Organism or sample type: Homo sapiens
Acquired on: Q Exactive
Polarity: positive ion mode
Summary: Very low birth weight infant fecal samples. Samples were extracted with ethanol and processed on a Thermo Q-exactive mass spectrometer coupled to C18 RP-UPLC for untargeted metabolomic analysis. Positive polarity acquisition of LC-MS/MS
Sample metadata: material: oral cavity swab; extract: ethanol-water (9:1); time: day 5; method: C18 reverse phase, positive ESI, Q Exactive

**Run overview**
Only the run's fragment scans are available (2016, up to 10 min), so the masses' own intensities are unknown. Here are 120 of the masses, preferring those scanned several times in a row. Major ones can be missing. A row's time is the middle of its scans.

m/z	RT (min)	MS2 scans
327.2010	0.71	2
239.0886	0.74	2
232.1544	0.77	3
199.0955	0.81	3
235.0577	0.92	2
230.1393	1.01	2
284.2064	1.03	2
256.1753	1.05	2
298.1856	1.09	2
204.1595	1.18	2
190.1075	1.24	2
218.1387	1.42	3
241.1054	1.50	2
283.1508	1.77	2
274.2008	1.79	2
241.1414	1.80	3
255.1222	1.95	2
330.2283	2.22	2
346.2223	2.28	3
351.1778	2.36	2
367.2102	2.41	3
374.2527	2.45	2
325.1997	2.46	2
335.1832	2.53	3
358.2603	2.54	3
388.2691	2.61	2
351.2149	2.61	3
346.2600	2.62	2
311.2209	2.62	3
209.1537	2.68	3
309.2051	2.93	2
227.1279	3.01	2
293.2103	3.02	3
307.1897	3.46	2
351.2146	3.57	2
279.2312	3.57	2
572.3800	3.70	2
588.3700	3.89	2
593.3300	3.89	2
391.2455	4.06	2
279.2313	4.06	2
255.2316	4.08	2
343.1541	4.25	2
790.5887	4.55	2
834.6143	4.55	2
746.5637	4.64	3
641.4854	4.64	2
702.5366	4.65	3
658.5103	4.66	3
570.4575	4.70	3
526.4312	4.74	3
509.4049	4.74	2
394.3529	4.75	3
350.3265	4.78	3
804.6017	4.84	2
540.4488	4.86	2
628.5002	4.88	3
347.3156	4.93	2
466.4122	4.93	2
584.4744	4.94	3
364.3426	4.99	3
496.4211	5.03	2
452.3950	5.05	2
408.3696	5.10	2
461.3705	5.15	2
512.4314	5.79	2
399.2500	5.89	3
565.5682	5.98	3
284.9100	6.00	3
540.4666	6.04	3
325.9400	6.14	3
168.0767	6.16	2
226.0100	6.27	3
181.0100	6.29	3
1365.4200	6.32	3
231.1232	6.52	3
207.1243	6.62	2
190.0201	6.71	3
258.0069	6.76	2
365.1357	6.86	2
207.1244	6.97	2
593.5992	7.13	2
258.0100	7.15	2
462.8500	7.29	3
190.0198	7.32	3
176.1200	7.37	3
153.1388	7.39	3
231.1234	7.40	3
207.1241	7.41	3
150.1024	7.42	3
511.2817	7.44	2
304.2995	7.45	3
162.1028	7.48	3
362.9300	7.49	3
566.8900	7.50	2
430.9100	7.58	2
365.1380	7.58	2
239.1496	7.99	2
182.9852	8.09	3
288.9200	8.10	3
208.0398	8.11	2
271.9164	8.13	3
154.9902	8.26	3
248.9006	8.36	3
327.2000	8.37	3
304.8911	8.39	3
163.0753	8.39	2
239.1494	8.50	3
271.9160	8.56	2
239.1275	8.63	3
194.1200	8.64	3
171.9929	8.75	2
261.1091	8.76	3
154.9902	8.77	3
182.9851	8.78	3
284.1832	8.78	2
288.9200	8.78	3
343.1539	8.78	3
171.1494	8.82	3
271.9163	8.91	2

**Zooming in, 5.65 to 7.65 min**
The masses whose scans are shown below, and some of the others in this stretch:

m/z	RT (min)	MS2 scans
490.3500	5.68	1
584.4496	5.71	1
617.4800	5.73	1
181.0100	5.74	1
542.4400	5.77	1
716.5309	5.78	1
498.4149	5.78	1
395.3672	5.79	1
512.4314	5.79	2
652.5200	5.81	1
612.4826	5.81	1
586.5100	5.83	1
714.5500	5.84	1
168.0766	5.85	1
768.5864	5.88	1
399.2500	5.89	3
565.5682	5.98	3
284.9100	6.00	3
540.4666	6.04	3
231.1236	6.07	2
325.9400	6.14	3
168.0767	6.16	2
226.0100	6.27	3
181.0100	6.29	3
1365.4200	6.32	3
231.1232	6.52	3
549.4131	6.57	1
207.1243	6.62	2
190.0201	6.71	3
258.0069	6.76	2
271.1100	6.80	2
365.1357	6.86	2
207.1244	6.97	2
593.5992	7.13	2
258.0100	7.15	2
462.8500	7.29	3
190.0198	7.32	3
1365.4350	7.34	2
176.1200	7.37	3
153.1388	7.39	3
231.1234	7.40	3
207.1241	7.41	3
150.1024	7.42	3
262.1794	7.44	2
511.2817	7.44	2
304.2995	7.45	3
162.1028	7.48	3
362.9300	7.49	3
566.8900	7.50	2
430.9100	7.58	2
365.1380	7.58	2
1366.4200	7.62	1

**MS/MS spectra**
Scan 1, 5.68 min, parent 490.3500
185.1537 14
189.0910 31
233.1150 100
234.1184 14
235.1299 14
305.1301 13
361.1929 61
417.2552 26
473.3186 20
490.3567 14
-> Tentative composition C29H48NO5+. A better scan would help confirm this.

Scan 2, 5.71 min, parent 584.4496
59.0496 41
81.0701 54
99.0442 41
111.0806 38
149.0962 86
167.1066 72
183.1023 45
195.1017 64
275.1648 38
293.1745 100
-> Tentative composition C33H62NO7+.
Assigned peaks:
- 293.1745 C17H25O4+
- 275.1648 C17H23O3+
- 195.1017 C11H15O3+
- 183.1023 C10H15O3+
- 167.1066 C10H15O2+
- 149.0962 C10H13O+
- 111.0806 C7H11O+
- 99.0442 C5H7O2+
- 81.0701 C6H9+
- 59.0496 C3H7O+

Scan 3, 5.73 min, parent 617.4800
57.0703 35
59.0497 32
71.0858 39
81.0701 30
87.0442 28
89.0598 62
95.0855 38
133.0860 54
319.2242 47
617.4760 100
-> Fragments with one fitting formula: 95.0855 C7H11+, 89.0598 C4H9O2+, 87.0442 C4H7O2+, 81.0701 C6H9+, 71.0858 C5H11+, 59.0497 C3H7O+, 57.0703 C4H9+. No confident formula. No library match.

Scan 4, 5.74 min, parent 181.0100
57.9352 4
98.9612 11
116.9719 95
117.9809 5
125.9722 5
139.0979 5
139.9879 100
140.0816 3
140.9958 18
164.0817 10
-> Reads as inorganic or metal-containing ion. A better scan would help confirm this.

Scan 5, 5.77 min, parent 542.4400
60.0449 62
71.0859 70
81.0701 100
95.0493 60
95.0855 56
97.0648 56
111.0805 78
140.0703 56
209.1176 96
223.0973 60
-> Tentative composition C31H60NO6+. A better scan would help confirm this.
Assigned peaks:
- 223.0973 C12H15O4+
- 209.1176 C12H17O3+
- 111.0805 C7H11O+
- 97.0648 C6H9O+
- 95.0855 C7H11+
- 95.0493 C6H7O+
- 81.0701 C6H9+
- 71.0859 C5H11+

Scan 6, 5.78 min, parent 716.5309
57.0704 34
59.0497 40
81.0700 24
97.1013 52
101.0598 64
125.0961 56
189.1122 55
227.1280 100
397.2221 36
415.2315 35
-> Tentative composition C39H74NO10+.
Assigned peaks:
- 415.2315 C21H35O8+
- 227.1280 C12H19O4+
- 189.1122 C9H17O4+
- 125.0961 C8H13O+
- 101.0598 C5H9O2+
- 97.1013 C7H13+
- 81.0700 C6H9+
- 59.0497 C3H7O+
- 57.0704 C4H9+

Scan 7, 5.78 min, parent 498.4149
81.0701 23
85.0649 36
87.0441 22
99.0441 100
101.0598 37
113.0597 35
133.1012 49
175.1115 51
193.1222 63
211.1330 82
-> Tentative composition C29H56NO5+. This ion alone may not settle the call.
Assigned peaks:
- 211.1330 C12H19O3+
- 193.1222 C12H17O2+
- 175.1115 C12H15O+
- 133.1012 C10H13+
- 113.0597 C6H9O2+
- 101.0598 C5H9O2+
- 99.0441 C5H7O2+
- 87.0441 C4H7O2+
- 85.0649 C5H9O+
- 81.0701 C6H9+

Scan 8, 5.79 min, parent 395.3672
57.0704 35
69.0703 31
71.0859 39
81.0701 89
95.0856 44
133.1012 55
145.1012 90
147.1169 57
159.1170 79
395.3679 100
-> Likely formula C29H50O2 ([M+H-2H2O]+, ion C29H47+).
Assigned peaks:
- 395.3679 C29H47+ (precursor)
- 159.1170 C12H15+
- 147.1169 C11H15+
- 145.1012 C11H13+
- 133.1012 C10H13+
- 95.0856 C7H11+
- 81.0701 C6H9+
- 71.0859 C5H11+
- 69.0703 C5H9+
- 57.0704 C4H9+

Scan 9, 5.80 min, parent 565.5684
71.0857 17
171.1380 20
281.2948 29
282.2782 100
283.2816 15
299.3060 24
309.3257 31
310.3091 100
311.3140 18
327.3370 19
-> [M+H]+ of C36H72N2O2; probably N-[2-(hexadecanoylamino)ethyl]octadecanamide, CCCCCCCCCCCCCCCCCC(=O)NCCNC(=O)CCCCCCCCCCCCCCC or a near isomer.
Assigned peaks:
- 327.3370 C20H43N2O+
- 310.3091 C20H40NO+
- 309.3257 C20H41N2+
- 299.3060 C18H39N2O+
- 282.2782 C18H36NO+
- 281.2948 C18H37N2+
- 171.1380 C10H19O2+
- 71.0857 C5H11+

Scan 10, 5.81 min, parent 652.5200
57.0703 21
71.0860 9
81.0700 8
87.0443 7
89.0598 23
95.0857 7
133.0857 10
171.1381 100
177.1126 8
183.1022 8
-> Fragments with one fitting formula: 95.0857 C7H11+, 89.0598 C4H9O2+, 87.0443 C4H7O2+, 81.0700 C6H9+, 71.0860 C5H11+, 57.0703 C4H9+. No confident formula. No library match.

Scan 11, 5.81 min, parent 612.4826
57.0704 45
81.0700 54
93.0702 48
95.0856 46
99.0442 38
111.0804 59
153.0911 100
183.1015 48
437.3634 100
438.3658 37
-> Likely formula C35H62O7 ([M+NH4]+, ion C35H66NO7+). A better scan would help confirm this.
Assigned peaks:
- 437.3634 C27H49O4+
- 183.1015 C10H15O3+
- 153.0911 C9H13O2+
- 111.0804 C7H11O+
- 99.0442 C5H7O2+
- 95.0856 C7H11+
- 93.0702 C7H9+
- 81.0700 C6H9+
- 57.0704 C4H9+

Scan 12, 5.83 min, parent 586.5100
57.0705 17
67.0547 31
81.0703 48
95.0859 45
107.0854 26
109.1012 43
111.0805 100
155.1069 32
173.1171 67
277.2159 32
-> Fragments with one fitting formula: 109.1012 C8H13+, 107.0854 C8H11+, 95.0859 C7H11+, 81.0703 C6H9+, 67.0547 C5H7+, 57.0705 C4H9+. No confident formula. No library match.

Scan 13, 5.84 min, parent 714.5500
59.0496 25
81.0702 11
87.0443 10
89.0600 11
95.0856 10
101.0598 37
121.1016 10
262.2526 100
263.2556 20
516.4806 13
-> Tentatively the lipid HexCer 34:2;O3 (C40H75NO9, [M+H]+).
Assigned peaks:
- 516.4806 C34H62NO2+
- 262.2526 C18H32N+
- 121.1016 C9H13+
- 101.0598 C5H9O2+
- 95.0856 C7H11+
- 87.0443 C4H7O2+
- 81.0702 C6H9+
- 59.0496 C3H7O+

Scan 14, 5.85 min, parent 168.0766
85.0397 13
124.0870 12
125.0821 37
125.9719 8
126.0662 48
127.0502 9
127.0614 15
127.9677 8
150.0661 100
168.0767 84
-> Likely formula C7H9N3O2 ([M+H]+, ion C7H10N3O2+).
Assigned peaks:
- 168.0767 C7H10N3O2+ (precursor)
- 150.0661 C7H8N3O+
- 127.0502 C5H7N2O2+
- 126.0662 C5H8N3O+
- 124.0870 C6H10N3+
- 85.0397 C3H5N2O+

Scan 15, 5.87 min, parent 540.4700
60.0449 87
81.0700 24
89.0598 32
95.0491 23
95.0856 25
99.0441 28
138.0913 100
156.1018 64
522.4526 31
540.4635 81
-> Fragments with one fitting formula: 95.0856 C7H11+, 89.0598 C4H9O2+, 81.0700 C6H9+, 60.0449 C2H6NO+. No confident formula. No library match.

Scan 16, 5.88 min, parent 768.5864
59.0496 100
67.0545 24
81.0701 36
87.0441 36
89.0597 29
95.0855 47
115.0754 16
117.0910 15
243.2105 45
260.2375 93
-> Tentative composition C44H83NO7P+. A better scan would help confirm this.
Assigned peaks:
- 260.2375 C18H30N+
- 243.2105 C18H27+
- 117.0910 C6H13O2+
- 115.0754 C6H11O2+
- 95.0855 C7H11+
- 87.0441 C4H7O2+
- 81.0701 C6H9+
- 67.0545 C5H7+
- 59.0496 C3H7O+

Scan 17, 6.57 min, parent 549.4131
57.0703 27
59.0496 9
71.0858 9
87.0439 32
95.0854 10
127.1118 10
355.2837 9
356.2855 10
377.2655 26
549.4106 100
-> Likely formula C31H58O6 ([M+Na]+, ion C31H58NaO6+). Class: Glycerolipids. A better scan would help confirm this.
Assigned peaks:
- 549.4106 C31H58NaO6+ (precursor)
- 377.2655 C21H38NaO4+
- 127.1118 C8H15O+
- 95.0854 C7H11+
- 87.0439 C4H7O2+
- 71.0858 C5H11+
- 59.0496 C3H7O+
- 57.0703 C4H9+

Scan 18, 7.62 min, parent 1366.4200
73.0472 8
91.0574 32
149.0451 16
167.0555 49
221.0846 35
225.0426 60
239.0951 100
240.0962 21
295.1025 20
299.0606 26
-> Reads as siloxane background ion.

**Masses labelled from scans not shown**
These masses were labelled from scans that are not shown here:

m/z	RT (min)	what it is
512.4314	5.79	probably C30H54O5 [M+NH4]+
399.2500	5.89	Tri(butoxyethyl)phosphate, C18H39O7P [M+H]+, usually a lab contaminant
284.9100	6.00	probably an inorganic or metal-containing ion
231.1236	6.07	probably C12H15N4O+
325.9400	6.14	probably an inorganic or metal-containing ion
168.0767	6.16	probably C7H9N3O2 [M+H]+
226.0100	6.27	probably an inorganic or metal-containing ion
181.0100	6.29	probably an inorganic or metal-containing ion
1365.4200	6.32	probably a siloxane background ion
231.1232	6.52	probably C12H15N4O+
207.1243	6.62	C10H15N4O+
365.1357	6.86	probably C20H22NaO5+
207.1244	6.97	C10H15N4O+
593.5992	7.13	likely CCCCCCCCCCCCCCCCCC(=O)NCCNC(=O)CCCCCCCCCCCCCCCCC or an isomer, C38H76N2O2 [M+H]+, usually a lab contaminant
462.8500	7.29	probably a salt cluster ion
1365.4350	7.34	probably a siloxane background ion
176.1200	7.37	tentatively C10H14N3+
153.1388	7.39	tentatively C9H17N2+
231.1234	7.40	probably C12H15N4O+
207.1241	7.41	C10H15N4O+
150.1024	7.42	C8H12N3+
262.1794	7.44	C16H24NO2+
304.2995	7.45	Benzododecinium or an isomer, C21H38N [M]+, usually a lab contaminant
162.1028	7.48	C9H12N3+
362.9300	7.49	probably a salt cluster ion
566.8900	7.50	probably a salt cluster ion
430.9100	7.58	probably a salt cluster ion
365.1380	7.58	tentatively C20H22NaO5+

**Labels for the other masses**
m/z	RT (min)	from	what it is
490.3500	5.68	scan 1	tentatively C29H48NO5+
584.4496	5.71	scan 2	tentatively C33H62NO7+
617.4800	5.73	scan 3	unassigned
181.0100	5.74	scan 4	probably an inorganic or metal-containing ion
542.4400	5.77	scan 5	tentatively C31H60NO6+
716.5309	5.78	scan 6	tentatively C39H74NO10+
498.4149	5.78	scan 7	tentatively C29H56NO5+
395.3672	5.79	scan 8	probably C29H50O2 [M+H-2H2O]+
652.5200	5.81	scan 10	unassigned
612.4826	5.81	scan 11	probably C35H62O7 [M+NH4]+
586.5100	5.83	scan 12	unassigned
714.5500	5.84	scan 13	tentatively HexCer 34:2;O3, C40H75NO9 [M+H]+
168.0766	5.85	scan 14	probably C7H9N3O2 [M+H]+
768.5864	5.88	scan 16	tentatively C44H83NO7P+
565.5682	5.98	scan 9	likely N-[2-(hexadecanoylamino)ethyl]octadecanamide or an isomer, C36H72N2O2 [M+H]+, usually a lab contaminant
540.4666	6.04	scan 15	unassigned
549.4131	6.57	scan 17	probably C31H58O6 [M+Na]+
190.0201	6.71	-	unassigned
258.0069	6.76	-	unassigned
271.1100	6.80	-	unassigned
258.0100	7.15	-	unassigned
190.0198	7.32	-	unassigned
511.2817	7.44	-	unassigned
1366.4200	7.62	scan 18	probably a siloxane background ion